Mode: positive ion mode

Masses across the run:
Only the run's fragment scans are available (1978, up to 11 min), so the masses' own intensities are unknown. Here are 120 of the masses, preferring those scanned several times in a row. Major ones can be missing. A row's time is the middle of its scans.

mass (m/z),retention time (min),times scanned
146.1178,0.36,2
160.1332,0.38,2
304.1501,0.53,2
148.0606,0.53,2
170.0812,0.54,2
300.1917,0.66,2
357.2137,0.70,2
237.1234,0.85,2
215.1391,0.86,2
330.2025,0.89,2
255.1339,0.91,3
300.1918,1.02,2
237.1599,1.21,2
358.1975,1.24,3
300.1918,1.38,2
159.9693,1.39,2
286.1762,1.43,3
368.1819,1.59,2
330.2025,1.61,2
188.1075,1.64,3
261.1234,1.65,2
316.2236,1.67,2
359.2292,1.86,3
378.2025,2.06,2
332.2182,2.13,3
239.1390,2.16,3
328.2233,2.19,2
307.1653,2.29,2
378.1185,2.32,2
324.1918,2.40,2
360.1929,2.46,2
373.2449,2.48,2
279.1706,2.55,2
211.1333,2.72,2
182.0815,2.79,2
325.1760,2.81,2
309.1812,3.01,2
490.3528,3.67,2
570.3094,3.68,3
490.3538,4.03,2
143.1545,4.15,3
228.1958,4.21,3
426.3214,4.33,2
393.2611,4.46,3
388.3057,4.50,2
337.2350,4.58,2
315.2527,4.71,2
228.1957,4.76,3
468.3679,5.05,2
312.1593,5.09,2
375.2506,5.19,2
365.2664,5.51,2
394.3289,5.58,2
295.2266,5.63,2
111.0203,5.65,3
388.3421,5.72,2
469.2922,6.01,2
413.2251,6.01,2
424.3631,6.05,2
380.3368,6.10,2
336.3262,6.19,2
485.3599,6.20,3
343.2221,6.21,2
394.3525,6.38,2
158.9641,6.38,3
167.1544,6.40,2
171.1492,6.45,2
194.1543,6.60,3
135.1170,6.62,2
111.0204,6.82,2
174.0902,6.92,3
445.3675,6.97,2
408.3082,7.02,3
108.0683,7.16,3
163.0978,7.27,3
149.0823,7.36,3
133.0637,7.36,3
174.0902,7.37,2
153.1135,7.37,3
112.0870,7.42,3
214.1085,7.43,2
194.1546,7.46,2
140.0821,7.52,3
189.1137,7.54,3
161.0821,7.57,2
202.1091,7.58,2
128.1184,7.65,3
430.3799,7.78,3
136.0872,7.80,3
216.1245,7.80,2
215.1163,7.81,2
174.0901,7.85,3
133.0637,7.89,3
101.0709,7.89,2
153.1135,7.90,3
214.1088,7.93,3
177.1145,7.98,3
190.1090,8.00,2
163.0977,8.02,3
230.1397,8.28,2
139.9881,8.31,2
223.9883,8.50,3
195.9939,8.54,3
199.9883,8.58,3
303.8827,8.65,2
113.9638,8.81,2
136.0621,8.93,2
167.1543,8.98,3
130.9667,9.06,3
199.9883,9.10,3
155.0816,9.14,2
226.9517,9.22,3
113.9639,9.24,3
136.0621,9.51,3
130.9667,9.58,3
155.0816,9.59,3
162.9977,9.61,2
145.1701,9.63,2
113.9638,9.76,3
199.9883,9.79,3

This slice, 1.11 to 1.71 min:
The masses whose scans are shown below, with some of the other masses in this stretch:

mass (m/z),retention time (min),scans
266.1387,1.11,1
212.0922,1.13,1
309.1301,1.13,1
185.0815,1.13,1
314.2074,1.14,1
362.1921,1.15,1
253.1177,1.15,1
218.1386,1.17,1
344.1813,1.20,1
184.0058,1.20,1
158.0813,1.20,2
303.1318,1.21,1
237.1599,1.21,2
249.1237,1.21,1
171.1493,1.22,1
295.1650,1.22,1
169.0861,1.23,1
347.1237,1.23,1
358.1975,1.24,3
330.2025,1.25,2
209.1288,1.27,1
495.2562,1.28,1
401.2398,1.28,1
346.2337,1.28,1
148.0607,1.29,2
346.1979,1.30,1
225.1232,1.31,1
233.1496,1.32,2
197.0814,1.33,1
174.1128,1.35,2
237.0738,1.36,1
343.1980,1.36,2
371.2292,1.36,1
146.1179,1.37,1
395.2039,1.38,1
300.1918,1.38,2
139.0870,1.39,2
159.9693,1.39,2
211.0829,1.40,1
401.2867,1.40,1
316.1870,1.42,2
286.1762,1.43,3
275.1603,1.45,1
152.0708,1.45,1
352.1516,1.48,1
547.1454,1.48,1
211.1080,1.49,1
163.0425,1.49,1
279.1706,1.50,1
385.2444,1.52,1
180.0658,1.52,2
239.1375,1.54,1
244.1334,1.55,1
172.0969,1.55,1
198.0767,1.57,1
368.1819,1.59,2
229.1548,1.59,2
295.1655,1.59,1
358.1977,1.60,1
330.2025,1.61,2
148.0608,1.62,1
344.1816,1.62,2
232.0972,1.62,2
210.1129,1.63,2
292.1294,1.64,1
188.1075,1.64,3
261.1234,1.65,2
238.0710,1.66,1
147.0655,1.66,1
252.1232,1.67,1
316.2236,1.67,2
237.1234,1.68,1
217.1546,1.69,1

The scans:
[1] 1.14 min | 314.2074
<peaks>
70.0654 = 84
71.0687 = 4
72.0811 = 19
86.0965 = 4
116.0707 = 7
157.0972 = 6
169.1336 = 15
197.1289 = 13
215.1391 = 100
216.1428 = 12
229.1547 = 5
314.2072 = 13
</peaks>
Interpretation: C15H28N3O4+; most likely C15H27N3O4 as [M+H]+. No structure assigned.
Structure candidates for C15H27N3O4 [M+H]+, most likely first: Val-Pro-Val, CC(C)C(N)C(=O)N1CCCC1C(=O)NC(C(=O)O)C(C)C (22%) | Pro-Val-Val, CC(C)C(NC(=O)C(NC(=O)C1CCCN1)C(C)C)C(=O)O (8%) | Val-Val-Pro, CC(C)C(N)C(=O)NC(C(=O)N1CCCC1C(=O)O)C(C)C (6%) | something else (64%)
Peak formulas, by exact mass: 70.0654: C4H8N+ | 72.0811: C4H10N+ | 116.0707: C5H10NO2+ | 157.0972: C7H13N2O2+ | 169.1336: C9H17N2O+ | 197.1289: C10H17N2O2+ | 215.1391: C10H19N2O3+ loss of C5H9NO | 229.1547: C11H21N2O3+ loss of C4H7NO | 314.2072: C15H28N3O4+ precursor

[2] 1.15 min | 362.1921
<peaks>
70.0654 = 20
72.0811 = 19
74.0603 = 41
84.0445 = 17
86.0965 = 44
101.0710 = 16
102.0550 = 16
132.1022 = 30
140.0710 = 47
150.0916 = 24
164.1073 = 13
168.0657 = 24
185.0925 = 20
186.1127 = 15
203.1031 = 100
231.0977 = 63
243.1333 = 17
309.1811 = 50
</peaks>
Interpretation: C15H28N3O7+; most likely C15H27N3O7 as [M+H]+. No structure assigned.
Structure candidates for C15H27N3O7 [M+H]+, most likely first: Thr-Glu-Leu, CC(C)CC(NC(=O)C(CCC(=O)O)NC(=O)C(N)C(C)O)C(=O)O (6%) | Thr-Glu-Ile, CCC(C)C(NC(=O)C(CCC(=O)O)NC(=O)C(N)C(C)O)C(=O)O (5%) | something else (89%)
Peak formulas, by exact mass: 70.0654: C4H8N+ | 72.0811: C4H10N+ | 74.0603: C3H8NO+ | 84.0445: C4H6NO+ | 86.0965: C5H12N+ | 101.0710: C4H9N2O+ | 102.0550: C4H8NO2+ | 132.1022: C6H14NO2+ | 140.0710: C7H10NO2+ | 150.0916: C9H12NO+ | 164.1073: C10H14NO+ | 168.0657: C8H10NO3+ | 185.0925: C8H13N2O3+ | 186.1127: C9H16NO3+ | 203.1031: C8H15N2O4+ | 231.0977: C9H15N2O5+ | 243.1333: C11H19N2O4+

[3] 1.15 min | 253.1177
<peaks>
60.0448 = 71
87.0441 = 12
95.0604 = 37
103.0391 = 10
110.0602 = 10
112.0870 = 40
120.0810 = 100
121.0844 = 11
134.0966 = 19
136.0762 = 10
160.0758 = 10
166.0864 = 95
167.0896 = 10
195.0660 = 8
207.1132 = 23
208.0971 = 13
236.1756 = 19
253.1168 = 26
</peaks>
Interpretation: Tentatively Ser-phe, NC(CO)C(=O)NC(Cc1ccccc1)C(=O)O or a related isomer (C12H16N2O4, [M+H]+). Class: Carboxylic acids and derivatives.
Structure candidates for C12H16N2O4 [M+H]+, most likely first: Ser-phe, NC(CO)C(=O)NC(Cc1ccccc1)C(=O)O (23%) | something else (77%)
Peak formulas, by exact mass: 60.0448: C2H6NO+ | 87.0441: C4H7O2+ | 95.0604: C5H7N2+ | 103.0391: C4H7O3+ | 110.0602: C6H8NO+ | 120.0810: C8H10N+ | 134.0966: C9H12N+ | 136.0762: C8H10NO+ | 160.0758: C10H10NO+ loss of C2H7NO3 | 166.0864: C9H12NO2+ loss of C3H5NO2 | 195.0660: C10H11O4+ loss of C2H6N2 | 207.1132: C11H15N2O2+ loss of CH2O2 | 208.0971: C11H14NO3+ loss of CH3NO | 253.1168: C12H17N2O4+ precursor

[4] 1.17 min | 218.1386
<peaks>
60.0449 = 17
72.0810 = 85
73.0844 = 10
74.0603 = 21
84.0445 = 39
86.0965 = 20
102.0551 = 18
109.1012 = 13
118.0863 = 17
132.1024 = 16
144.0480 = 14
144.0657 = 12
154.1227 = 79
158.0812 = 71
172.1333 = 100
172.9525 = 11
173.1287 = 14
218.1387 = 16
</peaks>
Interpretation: Ion formula C10H20NO4+; adduct and structure open.
Peak formulas, by exact mass: 60.0449: C2H6NO+ | 72.0810: C4H10N+ | 74.0603: C3H8NO+ | 84.0445: C4H6NO+ | 86.0965: C5H12N+ | 102.0551: C4H8NO2+ | 109.1012: C8H13+ | 118.0863: C5H12NO2+ | 132.1024: C6H14NO2+ loss of C4H6O2 | 144.0657: C6H10NO3+ loss of C4H10O | 154.1227: C9H16NO+ loss of CH2O2 + H2O | 158.0812: C7H12NO3+ loss of C3H8O | 172.1333: C9H18NO2+ loss of CH2O2 | 218.1387: C10H20NO4+ precursor

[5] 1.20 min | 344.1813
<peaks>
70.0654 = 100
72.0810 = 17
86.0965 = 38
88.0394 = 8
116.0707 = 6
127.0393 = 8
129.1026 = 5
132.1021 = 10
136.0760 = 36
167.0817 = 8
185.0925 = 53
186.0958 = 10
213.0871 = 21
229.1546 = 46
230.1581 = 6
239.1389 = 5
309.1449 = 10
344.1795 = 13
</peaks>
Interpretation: Tentatively Asp-Pro-Ile, CCC(C)C(NC(=O)C1CCCN1C(=O)C(N)CC(=O)O)C(=O)O or a related isomer (C15H25N3O6, [M+H]+).
Structure candidates for C15H25N3O6 [M+H]+, most likely first: Asp-Pro-Ile, CCC(C)C(NC(=O)C1CCCN1C(=O)C(N)CC(=O)O)C(=O)O (24%) | Asp-Pro-Leu, CC(C)CC(NC(=O)C1CCCN1C(=O)C(N)CC(=O)O)C(=O)O (16%) | something else (60%)
Peak formulas, by exact mass: 70.0654: C4H8N+ | 72.0810: C4H10N+ | 86.0965: C5H12N+ | 88.0394: C3H6NO2+ | 116.0707: C5H10NO2+ | 127.0393: C6H7O3+ | 129.1026: C6H13N2O+ | 132.1021: C6H14NO2+ | 136.0760: C8H10NO+ | 167.0817: C8H11N2O2+ | 185.0925: C8H13N2O3+ | 213.0871: C9H13N2O4+ | 229.1546: C11H21N2O3+ | 239.1389: C12H19N2O3+ | 309.1449: C15H21N2O5+ loss of H2O + NH3 | 344.1795: C15H26N3O6+ precursor

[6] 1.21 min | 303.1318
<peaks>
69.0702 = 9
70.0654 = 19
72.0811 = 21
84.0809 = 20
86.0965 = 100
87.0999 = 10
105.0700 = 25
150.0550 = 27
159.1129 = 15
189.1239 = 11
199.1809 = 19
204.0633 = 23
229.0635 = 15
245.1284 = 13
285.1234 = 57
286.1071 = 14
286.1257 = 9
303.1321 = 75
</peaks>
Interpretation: Tentatively Val-Tyr, CC(C)C(N)C(=O)NC(Cc1ccc(O)cc1)C(=O)O or a related isomer (C14H20N2O4, [M+Na]+). Class: Carboxylic acids and derivatives. Another ion of the same compound would help confirm this.
Peak formulas, by exact mass: 69.0702: C5H9+ | 70.0654: C4H8N+ | 72.0811: C4H10N+ | 84.0809: C5H10N+ | 86.0965: C5H12N+ | 105.0700: C8H9+ | 150.0550: C8H8NO2+ | 159.1129: C7H15N2O2+ | 189.1239: C8H17N2O3+ | 204.0633: C9H11NNaO3+ loss of C5H9NO | 245.1284: C14H17N2O2+ | 303.1321: C14H20N2NaO4+ precursor

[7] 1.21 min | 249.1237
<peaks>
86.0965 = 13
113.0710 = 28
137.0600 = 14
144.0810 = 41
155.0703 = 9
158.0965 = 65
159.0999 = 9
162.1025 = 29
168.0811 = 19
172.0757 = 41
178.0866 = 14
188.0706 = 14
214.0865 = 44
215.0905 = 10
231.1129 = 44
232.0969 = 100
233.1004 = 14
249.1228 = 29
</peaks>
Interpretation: C13H17N2O3+; most likely C13H16N2O3 as [M+H]+. No structure assigned.
Structure candidates for C13H16N2O3 [M+H]+, most likely first: 2-amino-3-[2-(2-hydroxyethyl)-1H-indol-3-yl]propanoic acid, NC(Cc1c(CCO)[nH]c2ccccc12)C(=O)O (19%) | NC(CC12OCCC1Nc1ccccc12)C(=O)O (3%) | NC(CC12CCOC1Nc1ccccc12)C(=O)O (3%) | something else (75%)
Peak formulas, by exact mass: 86.0965: C5H12N+ | 113.0710: C5H9N2O+ | 137.0600: C8H9O2+ | 144.0810: C10H10N+ | 155.0703: C8H11O3+ loss of C5H6N2 | 158.0965: C11H12N+ loss of C2H5NO3 | 168.0811: C12H10N+ | 172.0757: C11H10NO+ loss of C2H7NO2 | 178.0866: C10H12NO2+ loss of C3H5NO | 188.0706: C11H10NO2+ loss of C2H7NO | 214.0865: C13H12NO2+ loss of H2O + NH3 | 231.1129: C13H15N2O2+ loss of H2O | 232.0969: C13H14NO3+ loss of NH3 | 249.1228: C13H17N2O3+ precursor

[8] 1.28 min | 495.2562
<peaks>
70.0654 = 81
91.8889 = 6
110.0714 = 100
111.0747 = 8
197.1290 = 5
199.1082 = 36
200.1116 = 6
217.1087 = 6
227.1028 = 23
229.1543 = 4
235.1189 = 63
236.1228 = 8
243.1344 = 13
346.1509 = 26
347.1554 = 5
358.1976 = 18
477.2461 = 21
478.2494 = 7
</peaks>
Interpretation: C22H35N6O7+; most likely C22H34N6O7 as [M+H]+. No structure assigned.
Structure candidates for C22H34N6O7 [M+H]+, most likely first: CCC(C)C(NC(=O)C(CCC(=O)O)NC(=O)C1CCCN1C(=O)C(N)Cc1cnc[nH]1)C(=O)O (in silico) (7%) | CC(C)CC(NC(=O)C(CCC(=O)O)NC(=O)C1CCCN1C(=O)C(N)Cc1cnc[nH]1)C(=O)O (in silico) (6%) | something else (87%)
Peak formulas, by exact mass: 70.0654: C4H8N+ | 110.0714: C5H8N3+ | 197.1290: C10H17N2O2+ | 199.1082: C9H15N2O3+ | 217.1087: C11H13N4O+ | 227.1028: C10H15N2O4+ | 229.1543: C11H21N2O3+ | 235.1189: C11H15N4O2+ | 243.1344: C11H19N2O4+ | 346.1509: C16H20N5O4+ | 358.1976: C16H28N3O6+ | 477.2461: C22H33N6O6+ loss of H2O

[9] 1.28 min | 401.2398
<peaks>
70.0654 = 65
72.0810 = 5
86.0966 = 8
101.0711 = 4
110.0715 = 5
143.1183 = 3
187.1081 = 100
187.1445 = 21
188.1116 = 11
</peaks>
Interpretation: C18H33N4O6+; most likely C18H32N4O6 as [M+H]+. No structure assigned. Class: Polypeptides.
Structure candidates for C18H32N4O6 [M+H]+, most likely first: CCC(C)C(NC(=O)C(N)C(C)O)C(=O)N1CCCC1C(=O)NC(C)C(=O)O (in silico) (8%) | CC(C)CC(NC(=O)C(N)C(C)O)C(=O)N1CCCC1C(=O)NC(C)C(=O)O (in silico) (6%) | something else (86%)
Peak formulas, by exact mass: 70.0654: C4H8N+ | 72.0810: C4H10N+ | 86.0966: C5H12N+ | 101.0711: C4H9N2O+ | 110.0715: C5H8N3+ | 187.1081: C8H15N2O3+ | 187.1445: C9H19N2O2+

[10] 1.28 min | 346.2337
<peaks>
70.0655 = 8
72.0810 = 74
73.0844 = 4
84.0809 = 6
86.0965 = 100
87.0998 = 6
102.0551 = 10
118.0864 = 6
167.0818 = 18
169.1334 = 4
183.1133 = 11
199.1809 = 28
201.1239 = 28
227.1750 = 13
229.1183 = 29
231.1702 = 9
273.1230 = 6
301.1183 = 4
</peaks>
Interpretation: Tentatively Leu-Thr-Ile, CCC(C)C(NC(=O)C(NC(=O)C(N)CC(C)C)C(C)O)C(=O)O or a related isomer (C16H31N3O5, [M+H]+). Class: Polypeptides.
Peak formulas, by exact mass: 70.0655: C4H8N+ | 72.0810: C4H10N+ | 84.0809: C5H10N+ | 86.0965: C5H12N+ | 102.0551: C4H8NO2+ | 118.0864: C5H12NO2+ | 167.0818: C8H11N2O2+ | 169.1334: C9H17N2O+ | 183.1133: C9H15N2O2+ | 199.1809: C11H23N2O+ | 201.1239: C9H17N2O3+ | 227.1750: C12H23N2O2+ | 229.1183: C10H17N2O4+ | 231.1702: C11H23N2O3+

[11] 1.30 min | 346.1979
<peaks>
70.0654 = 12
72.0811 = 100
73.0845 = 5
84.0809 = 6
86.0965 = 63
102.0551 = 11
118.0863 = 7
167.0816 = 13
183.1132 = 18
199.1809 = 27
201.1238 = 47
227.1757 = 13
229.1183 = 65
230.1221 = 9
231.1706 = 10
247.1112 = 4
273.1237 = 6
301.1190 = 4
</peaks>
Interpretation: C15H28N3O6+; most likely C15H27N3O6 as [M+H]+. No structure assigned.
Peak formulas, by exact mass: 70.0654: C4H8N+ | 72.0811: C4H10N+ | 84.0809: C5H10N+ | 86.0965: C5H12N+ | 102.0551: C4H8NO2+ | 118.0863: C5H12NO2+ | 167.0816: C8H11N2O2+ | 183.1132: C9H15N2O2+ | 199.1809: C11H23N2O+ | 201.1238: C9H17N2O3+ | 227.1757: C12H23N2O2+ | 229.1183: C10H17N2O4+ | 231.1706: C11H23N2O3+

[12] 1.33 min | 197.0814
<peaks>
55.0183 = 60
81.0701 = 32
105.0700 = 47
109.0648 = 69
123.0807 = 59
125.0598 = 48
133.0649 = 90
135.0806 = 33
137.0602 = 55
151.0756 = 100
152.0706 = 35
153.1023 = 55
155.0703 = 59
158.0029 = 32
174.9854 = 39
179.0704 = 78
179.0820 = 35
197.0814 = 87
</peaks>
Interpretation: Mass differences fit H2O to 179.0704, CH2O2 to 151.0756, CH2O2 + H2O to 133.0649, C2H2O3 to 123.0807. Low-mass fragments fit 155.0703 C8H11O3+, 152.0706 C8H10NO2+, 137.0602 C8H9O2+, 135.0806 C9H11O+, 125.0598 C7H9O2+, 123.0807 C8H11O+, 109.0648 C7H9O+, 105.0700 C8H9+, 81.0701 C6H9+, 55.0183 C3H3O+. Formula: undetermined. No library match.

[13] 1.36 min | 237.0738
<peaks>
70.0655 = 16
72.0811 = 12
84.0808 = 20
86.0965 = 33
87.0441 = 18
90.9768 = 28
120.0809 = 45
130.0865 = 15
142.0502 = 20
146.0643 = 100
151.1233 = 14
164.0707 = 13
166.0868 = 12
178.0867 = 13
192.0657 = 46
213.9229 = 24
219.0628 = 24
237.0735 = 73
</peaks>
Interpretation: Mass differences fit H2O to 219.0628. Low-mass fragments fit 142.0502 C6H8NO3+, 130.0865 C6H12NO2+, 87.0441 C4H7O2+, 86.0965 C5H12N+, 84.0808 C5H10N+, 72.0811 C4H10N+, 70.0655 C4H8N+. Often a marker: 86.0965 (leucine or isoleucine immonium), 84.0808 (lysine or pipecolate immonium), 70.0655 (proline immonium); isomers are possible. Formula: undetermined. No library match.

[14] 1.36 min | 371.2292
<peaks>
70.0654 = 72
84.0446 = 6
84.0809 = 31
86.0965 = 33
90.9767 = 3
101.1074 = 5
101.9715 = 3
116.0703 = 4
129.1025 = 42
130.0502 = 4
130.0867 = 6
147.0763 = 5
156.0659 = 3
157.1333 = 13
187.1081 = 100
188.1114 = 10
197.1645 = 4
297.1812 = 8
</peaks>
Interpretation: C17H31N4O5+; most likely C17H30N4O5 as [M+H]+. No structure assigned. Class: Polypeptides.
Peak formulas, by exact mass: 70.0654: C4H8N+ | 84.0446: C4H6NO+ | 84.0809: C5H10N+ | 86.0965: C5H12N+ | 101.1074: C5H13N2+ | 129.1025: C6H13N2O+ | 130.0867: C6H12NO2+ | 147.0763: C5H11N2O3+ | 157.1333: C8H17N2O+ | 187.1081: C8H15N2O3+ | 197.1645: C11H21N2O+ | 297.1812: C15H25N2O4+ loss of C2H6N2O

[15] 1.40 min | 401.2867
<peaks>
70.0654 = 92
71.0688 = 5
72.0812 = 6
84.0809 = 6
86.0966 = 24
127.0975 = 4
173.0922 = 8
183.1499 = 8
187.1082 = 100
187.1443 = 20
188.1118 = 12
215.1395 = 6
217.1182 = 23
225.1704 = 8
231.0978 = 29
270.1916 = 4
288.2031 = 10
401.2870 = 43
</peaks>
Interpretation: C18H37N6O4+; most likely C18H36N6O4 as [M+H]+. No structure assigned. Class: Polypeptides.
Peak formulas, by exact mass: 70.0654: C4H8N+ | 72.0812: C4H10N+ | 84.0809: C5H10N+ | 86.0966: C5H12N+ | 127.0975: C5H11N4+ | 173.0922: C7H13N2O3+ | 183.1499: C10H19N2O+ | 187.1082: C8H15N2O3+ | 187.1443: C9H19N2O2+ | 215.1395: C10H19N2O3+ | 217.1182: C9H17N2O4+ | 225.1704: C11H21N4O+ | 288.2031: C12H26N5O3+ | 401.2870: C18H37N6O4+ precursor

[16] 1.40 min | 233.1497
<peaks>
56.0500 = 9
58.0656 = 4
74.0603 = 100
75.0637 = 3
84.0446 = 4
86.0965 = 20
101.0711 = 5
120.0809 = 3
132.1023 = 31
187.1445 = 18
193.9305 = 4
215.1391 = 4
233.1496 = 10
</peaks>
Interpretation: Ion formula C10H21N2O4+; adduct and structure open. Class: Carboxylic acids and derivatives.
Peak formulas, by exact mass: 56.0500: C3H6N+ | 58.0656: C3H8N+ | 74.0603: C3H8NO+ | 86.0965: C5H12N+ | 101.0711: C4H9N2O+ | 132.1023: C6H14NO2+ | 187.1445: C9H19N2O2+ loss of CH2O2 | 233.1496: C10H21N2O4+ precursor

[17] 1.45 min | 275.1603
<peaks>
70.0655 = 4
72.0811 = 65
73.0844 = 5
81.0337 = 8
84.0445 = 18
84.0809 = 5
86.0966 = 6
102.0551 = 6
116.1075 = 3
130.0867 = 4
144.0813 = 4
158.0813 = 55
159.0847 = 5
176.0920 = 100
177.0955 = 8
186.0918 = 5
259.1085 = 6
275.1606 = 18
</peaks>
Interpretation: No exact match. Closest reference: Val-Glu, CC(C)C(N)C(=O)NC(CCC(=O)O)C(=O)O ([M+H]+ 247.1288), shifted by +28.0313 (+C2H4). Likely C12H22N2O5, observed as [M+H]+. The link is tentative.
Peak formulas, by exact mass: 72.0811: C4H10N+ | 84.0445: C4H6NO+ | 102.0551: C4H8NO2+ | 130.0867: C6H12NO2+ | 158.0813: C7H12NO3+ | 176.0920: C7H14NO4+ loss of C5H9NO | 275.1606: C12H23N2O5+ precursor

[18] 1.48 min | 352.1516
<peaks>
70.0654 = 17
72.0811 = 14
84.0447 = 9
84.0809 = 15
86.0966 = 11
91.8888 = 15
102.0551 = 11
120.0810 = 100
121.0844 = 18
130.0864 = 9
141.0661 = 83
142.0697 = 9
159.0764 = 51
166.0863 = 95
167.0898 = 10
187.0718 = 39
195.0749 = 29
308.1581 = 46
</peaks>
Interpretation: Tentatively Gly-Glu-Phe, NCC(=O)NC(CCC(=O)O)C(=O)NC(Cc1ccccc1)C(=O)O or a related isomer (C16H21N3O6, [M+H]+). Class: Carboxylic acids and derivatives.
Peak formulas, by exact mass: 70.0654: C4H8N+ | 72.0811: C4H10N+ | 84.0447: C4H6NO+ | 84.0809: C5H10N+ | 86.0966: C5H12N+ | 102.0551: C4H8NO2+ | 120.0810: C8H10N+ | 130.0864: C6H12NO2+ | 141.0661: C6H9N2O2+ | 159.0764: C6H11N2O3+ | 166.0863: C9H12NO2+ | 187.0718: C7H11N2O4+

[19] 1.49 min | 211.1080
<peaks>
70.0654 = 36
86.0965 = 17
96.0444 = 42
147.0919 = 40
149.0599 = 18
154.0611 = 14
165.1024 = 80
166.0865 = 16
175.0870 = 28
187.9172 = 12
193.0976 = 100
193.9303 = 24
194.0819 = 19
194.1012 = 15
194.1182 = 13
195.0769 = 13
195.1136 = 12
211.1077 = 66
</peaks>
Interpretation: C10H15N2O3+; most likely C10H14N2O3 as [M+H]+. No structure assigned.
Structure candidates for C10H14N2O3 [M+H]+, most likely first: Pelopurin A, O=C1C2CCCN2C(=O)C2(O)CCCN12 (18%) | Cyclic-Pro-hyp, O=C1C2CC(O)CN2C(=O)C2CCCN12 (5%) | something else (77%)
Peak formulas, by exact mass: 70.0654: C4H8N+ | 86.0965: C5H12N+ | 96.0444: C5H6NO+ | 147.0919: C9H11N2+ loss of CH2O2 + H2O | 149.0599: C9H9O2+ loss of CH6N2O | 165.1024: C9H13N2O+ loss of CH2O2 | 166.0865: C9H12NO2+ loss of CH3NO | 175.0870: C10H11N2O+ loss of 2 H2O | 193.0976: C10H13N2O2+ loss of H2O | 194.0819: C10H12NO3+ loss of NH3 | 195.0769: C9H11N2O3+ loss of CH4 | 211.1077: C10H15N2O3+ precursor

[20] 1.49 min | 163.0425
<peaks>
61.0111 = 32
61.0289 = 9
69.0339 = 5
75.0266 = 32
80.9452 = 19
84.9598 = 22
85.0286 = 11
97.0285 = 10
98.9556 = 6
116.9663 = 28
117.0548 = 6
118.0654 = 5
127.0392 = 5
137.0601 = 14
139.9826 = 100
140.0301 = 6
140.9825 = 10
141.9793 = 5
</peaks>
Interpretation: Ion formula probably C6H11O3S+. Much of the strong signal is not assigned to this ion.

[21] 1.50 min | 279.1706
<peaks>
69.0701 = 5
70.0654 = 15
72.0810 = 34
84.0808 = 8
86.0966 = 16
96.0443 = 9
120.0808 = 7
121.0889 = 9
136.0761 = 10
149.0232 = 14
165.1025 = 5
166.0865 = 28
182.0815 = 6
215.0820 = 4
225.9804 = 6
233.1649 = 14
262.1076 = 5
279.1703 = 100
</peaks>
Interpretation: C15H23N2O3+; most likely C15H22N2O3 as [M+H]+. No structure assigned. Class: Carboxylic acids and derivatives.
Structure candidates for C15H22N2O3 [M+H]+, most likely first: H-Ile-Phe, CCC(C)C(N)C(=O)NC(Cc1ccccc1)C(=O)O (7%) | H-Leu-Phe-OH, CC(C)CC(N)C(=O)NC(Cc1ccccc1)C(=O)O (6%) | something else (87%)
Peak formulas, by exact mass: 69.0701: C5H9+ | 70.0654: C4H8N+ | 72.0810: C4H10N+ | 84.0808: C5H10N+ | 86.0966: C5H12N+ | 96.0443: C5H6NO+ | 120.0808: C8H10N+ | 121.0889: C8H11N+• | 136.0761: C8H10NO+ | 149.0232: C8H5O3+ | 165.1025: C9H13N2O+ | 166.0865: C9H12NO2+ | 182.0815: C9H12NO3+ loss of C6H11N | 233.1649: C14H21N2O+ loss of CH2O2 | 279.1703: C15H23N2O3+ precursor

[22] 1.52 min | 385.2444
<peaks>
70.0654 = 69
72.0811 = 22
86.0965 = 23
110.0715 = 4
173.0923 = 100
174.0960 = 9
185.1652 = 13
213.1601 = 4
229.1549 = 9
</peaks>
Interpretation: C18H33N4O5+; most likely C18H32N4O5 as [M+H]+. No structure assigned.
Structure candidates for C18H32N4O5 [M+H]+, most likely first: CC(C)CC(NC(=O)C(N)C(C)C)C(=O)N1CCCC1C(=O)NCC(=O)O (11%) | CCC(C)C(NC(=O)C(N)C(C)C)C(=O)N1CCCC1C(=O)NCC(=O)O (in silico) (4%) | something else (85%)
Peak formulas, by exact mass: 70.0654: C4H8N+ | 72.0811: C4H10N+ | 86.0965: C5H12N+ | 110.0715: C5H8N3+ | 173.0923: C7H13N2O3+ | 185.1652: C10H21N2O+ | 213.1601: C11H21N2O2+ | 229.1549: C11H21N2O3+

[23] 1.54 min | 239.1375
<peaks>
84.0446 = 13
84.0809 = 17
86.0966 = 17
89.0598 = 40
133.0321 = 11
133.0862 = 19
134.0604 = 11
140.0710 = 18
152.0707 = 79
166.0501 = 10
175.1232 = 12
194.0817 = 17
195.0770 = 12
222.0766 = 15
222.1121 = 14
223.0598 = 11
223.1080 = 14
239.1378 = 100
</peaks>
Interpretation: Ion formula probably C10H20N2NaO3+. Another ion of the same compound would help confirm this.
Peak formulas, by exact mass: 84.0446: C4H6NO+ | 84.0809: C5H10N+ | 86.0966: C5H12N+ | 89.0598: C4H9O2+ | 133.0862: C6H13O3+ | 134.0604: C8H8NO+ | 140.0710: C7H10NO2+ | 152.0707: C8H10NO2+ | 239.1378: C10H20N2NaO3+ precursor

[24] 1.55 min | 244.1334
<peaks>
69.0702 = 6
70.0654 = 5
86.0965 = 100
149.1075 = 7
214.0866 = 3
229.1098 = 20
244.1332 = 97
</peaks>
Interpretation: C15H18NO2+; most likely C15H17NO2 as [M+H]+. No structure assigned.
Structure candidates for C15H17NO2 [M+H]+, most likely first: 4-methoxy-N-(4-methoxyphenyl)-N-methylaniline, COc1ccc(N(C)c2ccc(OC)cc2)cc1 (10%) | 5,8-dimethoxy-1,2,3,4-tetrahydroacridine, COc1ccc(OC)c2nc3c(cc12)CCCC3 (8%) | something else (82%)
Peak formulas, by exact mass: 69.0702: C5H9+ | 70.0654: C4H8N+ | 86.0965: C5H12N+ | 229.1098: C14H15NO2+• | 244.1332: C15H18NO2+ precursor

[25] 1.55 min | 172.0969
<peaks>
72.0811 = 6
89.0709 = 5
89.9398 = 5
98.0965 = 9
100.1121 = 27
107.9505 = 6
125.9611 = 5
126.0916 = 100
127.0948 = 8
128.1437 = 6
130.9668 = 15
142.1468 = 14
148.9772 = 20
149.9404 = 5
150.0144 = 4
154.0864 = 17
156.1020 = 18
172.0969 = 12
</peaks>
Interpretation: Ion formula C8H14NO3+; adduct and structure open.
Peak formulas, by exact mass: 72.0811: C4H10N+ | 98.0965: C6H12N+ loss of C2H2O3 | 100.1121: C6H14N+ loss of C2O3 | 126.0916: C7H12NO+ loss of CH2O2 | 154.0864: C8H12NO2+ loss of H2O | 172.0969: C8H14NO3+ precursor

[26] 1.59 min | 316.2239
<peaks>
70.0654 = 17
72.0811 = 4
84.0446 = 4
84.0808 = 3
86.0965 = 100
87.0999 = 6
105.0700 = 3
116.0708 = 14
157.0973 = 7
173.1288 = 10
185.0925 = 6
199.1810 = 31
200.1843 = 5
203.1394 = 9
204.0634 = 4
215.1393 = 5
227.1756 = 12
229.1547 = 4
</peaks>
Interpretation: C15H30N3O4+; most likely C15H29N3O4 as [M+H]+. No structure assigned.
Peak formulas, by exact mass: 70.0654: C4H8N+ | 84.0446: C4H6NO+ | 86.0965: C5H12N+ | 116.0708: C5H10NO2+ | 157.0973: C7H13N2O2+ | 173.1288: C8H17N2O2+ | 185.0925: C8H13N2O3+ | 199.1810: C11H23N2O+ | 203.1394: C9H19N2O3+ | 215.1393: C10H19N2O3+ | 227.1756: C12H23N2O2+ loss of C3H7NO2

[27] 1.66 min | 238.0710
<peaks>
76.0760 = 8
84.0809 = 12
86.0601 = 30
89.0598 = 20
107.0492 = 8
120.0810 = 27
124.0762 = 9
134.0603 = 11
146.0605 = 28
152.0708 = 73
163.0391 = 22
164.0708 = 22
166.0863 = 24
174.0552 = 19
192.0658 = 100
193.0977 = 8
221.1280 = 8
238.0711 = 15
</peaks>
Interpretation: C11H12NO5+; most likely C11H11NO5 as [M+H]+. No structure assigned.
Structure candidates for C11H11NO5 [M+H]+, most likely first: N-(carboxycarbonyl)-phenylalanine, O=C(O)C(=O)NC(Cc1ccccc1)C(=O)O (10%) | O=CC(=O)NC(Cc1ccc(O)cc1)C(=O)O (in silico) (6%) | something else (84%)
Peak formulas, by exact mass: 86.0601: C4H8NO+ | 107.0492: C7H7O+ | 120.0810: C8H10N+ | 124.0762: C7H10NO+ | 134.0603: C8H8NO+ | 146.0605: C9H8NO+ loss of C2H4O4 | 152.0708: C8H10NO2+ loss of C3H2O3 | 163.0391: C9H7O3+ loss of C2H5NO2 | 164.0708: C9H10NO2+ loss of C2H2O3 | 166.0863: C9H12NO2+ loss of C2O3 | 174.0552: C10H8NO2+ loss of CH2O2 + H2O | 192.0658: C10H10NO3+ loss of CH2O2 | 238.0711: C11H12NO5+ precursor

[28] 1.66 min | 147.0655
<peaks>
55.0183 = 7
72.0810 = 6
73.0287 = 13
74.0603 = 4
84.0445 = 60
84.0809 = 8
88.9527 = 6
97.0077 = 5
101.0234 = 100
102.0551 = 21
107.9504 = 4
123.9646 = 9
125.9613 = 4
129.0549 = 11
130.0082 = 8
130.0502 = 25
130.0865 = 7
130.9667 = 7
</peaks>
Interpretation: [M+H]+ of C6H10O4, probably 4-Ethoxy-4-oxobutanoic acid, CCOC(=O)CCC(=O)O.
Structure candidates for C6H10O4 [M+H]+, most likely first: 4-Ethoxy-4-oxobutanoic acid, CCOC(=O)CCC(=O)O (71%) | something else (29%)
Peak formulas, by exact mass: 55.0183: C3H3O+ loss of C3H8O3 | 73.0287: C3H5O2+ loss of C3H6O2 | 101.0234: C4H5O3+ loss of C2H6O | 129.0549: C6H9O3+ loss of H2O

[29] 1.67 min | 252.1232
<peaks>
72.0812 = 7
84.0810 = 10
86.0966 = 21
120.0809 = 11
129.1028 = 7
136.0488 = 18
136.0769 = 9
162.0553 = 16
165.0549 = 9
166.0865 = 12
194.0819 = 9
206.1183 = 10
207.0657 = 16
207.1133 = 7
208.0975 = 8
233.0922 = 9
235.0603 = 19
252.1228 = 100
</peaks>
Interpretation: C13H18NO4+; most likely C13H17NO4 as [M+H]+. No structure assigned.
Peak formulas, by exact mass: 72.0812: C4H10N+ | 84.0810: C5H10N+ | 86.0966: C5H12N+ | 120.0809: C8H10N+ | 162.0553: C9H8NO2+ loss of C4H10O2 | 165.0549: C9H9O3+ loss of C4H9NO | 166.0865: C9H12NO2+ loss of C4H6O2 | 194.0819: C10H12NO3+ loss of C3H6O | 206.1183: C12H16NO2+ loss of CH2O2 | 207.0657: C11H11O4+ loss of C2H7N | 208.0975: C11H14NO3+ loss of C2H4O | 252.1228: C13H18NO4+ precursor

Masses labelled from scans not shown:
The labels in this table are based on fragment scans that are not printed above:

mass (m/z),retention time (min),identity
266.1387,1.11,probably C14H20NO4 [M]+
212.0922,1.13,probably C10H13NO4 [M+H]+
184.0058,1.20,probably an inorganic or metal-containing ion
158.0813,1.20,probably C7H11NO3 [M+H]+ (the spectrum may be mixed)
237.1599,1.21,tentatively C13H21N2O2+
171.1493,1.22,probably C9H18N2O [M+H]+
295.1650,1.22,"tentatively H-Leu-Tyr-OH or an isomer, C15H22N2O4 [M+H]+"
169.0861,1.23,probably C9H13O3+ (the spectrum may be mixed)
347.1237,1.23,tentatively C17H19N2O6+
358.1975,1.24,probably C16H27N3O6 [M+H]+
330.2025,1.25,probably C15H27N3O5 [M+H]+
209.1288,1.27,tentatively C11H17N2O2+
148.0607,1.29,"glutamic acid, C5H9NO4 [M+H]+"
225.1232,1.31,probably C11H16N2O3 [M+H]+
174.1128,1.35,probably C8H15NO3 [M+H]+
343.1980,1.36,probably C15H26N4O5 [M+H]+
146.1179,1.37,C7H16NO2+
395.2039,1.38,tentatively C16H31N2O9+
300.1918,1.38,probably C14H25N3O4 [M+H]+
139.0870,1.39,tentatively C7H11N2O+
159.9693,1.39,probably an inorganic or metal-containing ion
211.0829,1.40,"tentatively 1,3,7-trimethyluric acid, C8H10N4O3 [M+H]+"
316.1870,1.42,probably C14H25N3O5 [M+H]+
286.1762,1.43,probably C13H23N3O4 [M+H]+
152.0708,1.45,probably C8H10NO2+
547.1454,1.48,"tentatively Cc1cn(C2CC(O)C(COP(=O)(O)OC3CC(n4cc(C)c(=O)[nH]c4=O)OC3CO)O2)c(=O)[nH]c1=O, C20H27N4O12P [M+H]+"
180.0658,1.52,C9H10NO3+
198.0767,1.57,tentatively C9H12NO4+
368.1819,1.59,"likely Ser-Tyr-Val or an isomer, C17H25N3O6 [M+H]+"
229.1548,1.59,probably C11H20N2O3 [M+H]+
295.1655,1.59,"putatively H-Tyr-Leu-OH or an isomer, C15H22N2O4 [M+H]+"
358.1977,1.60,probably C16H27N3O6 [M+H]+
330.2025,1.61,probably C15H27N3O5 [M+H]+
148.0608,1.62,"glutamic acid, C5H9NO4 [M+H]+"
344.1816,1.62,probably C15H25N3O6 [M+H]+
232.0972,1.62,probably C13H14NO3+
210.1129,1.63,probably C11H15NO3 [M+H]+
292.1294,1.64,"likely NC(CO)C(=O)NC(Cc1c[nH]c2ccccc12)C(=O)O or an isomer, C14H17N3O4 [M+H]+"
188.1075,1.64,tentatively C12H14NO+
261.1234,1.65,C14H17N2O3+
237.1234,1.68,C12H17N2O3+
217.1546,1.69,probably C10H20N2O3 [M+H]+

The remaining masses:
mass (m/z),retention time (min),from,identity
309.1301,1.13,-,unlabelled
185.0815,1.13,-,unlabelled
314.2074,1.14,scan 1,probably C15H27N3O4 [M+H]+
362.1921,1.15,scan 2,probably C15H27N3O7 [M+H]+
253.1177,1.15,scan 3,"tentatively Ser-phe or an isomer, C12H16N2O4 [M+H]+"
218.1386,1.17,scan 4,C10H20NO4+
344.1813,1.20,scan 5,"tentatively Asp-Pro-Ile or an isomer, C15H25N3O6 [M+H]+"
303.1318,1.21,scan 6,"tentatively Val-Tyr or an isomer, C14H20N2O4 [M+Na]+"
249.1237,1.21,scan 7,probably C13H16N2O3 [M+H]+
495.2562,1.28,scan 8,probably C22H34N6O7 [M+H]+
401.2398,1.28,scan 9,probably C18H32N4O6 [M+H]+
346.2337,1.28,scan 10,"tentatively Leu-Thr-Ile or an isomer, C16H31N3O5 [M+H]+"
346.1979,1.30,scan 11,probably C15H27N3O6 [M+H]+
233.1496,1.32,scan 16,C10H21N2O4+
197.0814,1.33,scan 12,unlabelled
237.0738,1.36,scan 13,unlabelled
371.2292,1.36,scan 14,probably C17H30N4O5 [M+H]+
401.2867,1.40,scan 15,probably C18H36N6O4 [M+H]+
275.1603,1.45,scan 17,probably C12H22N2O5 [M+H]+
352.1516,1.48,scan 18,"tentatively Gly-Glu-Phe or an isomer, C16H21N3O6 [M+H]+"
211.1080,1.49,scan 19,probably C10H14N2O3 [M+H]+
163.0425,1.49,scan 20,tentatively C6H11O3S+ (the spectrum may be mixed)
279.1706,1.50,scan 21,probably C15H22N2O3 [M+H]+
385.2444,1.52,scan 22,probably C18H32N4O5 [M+H]+
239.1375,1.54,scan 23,tentatively C10H20N2NaO3+
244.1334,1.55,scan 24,probably C15H17NO2 [M+H]+
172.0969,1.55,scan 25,C8H14NO3+
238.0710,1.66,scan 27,probably C11H11NO5 [M+H]+
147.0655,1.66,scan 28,"likely 4-Ethoxy-4-oxobutanoic acid, C6H10O4 [M+H]+"
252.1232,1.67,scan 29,probably C13H17NO4 [M+H]+
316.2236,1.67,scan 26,probably C15H29N3O4 [M+H]+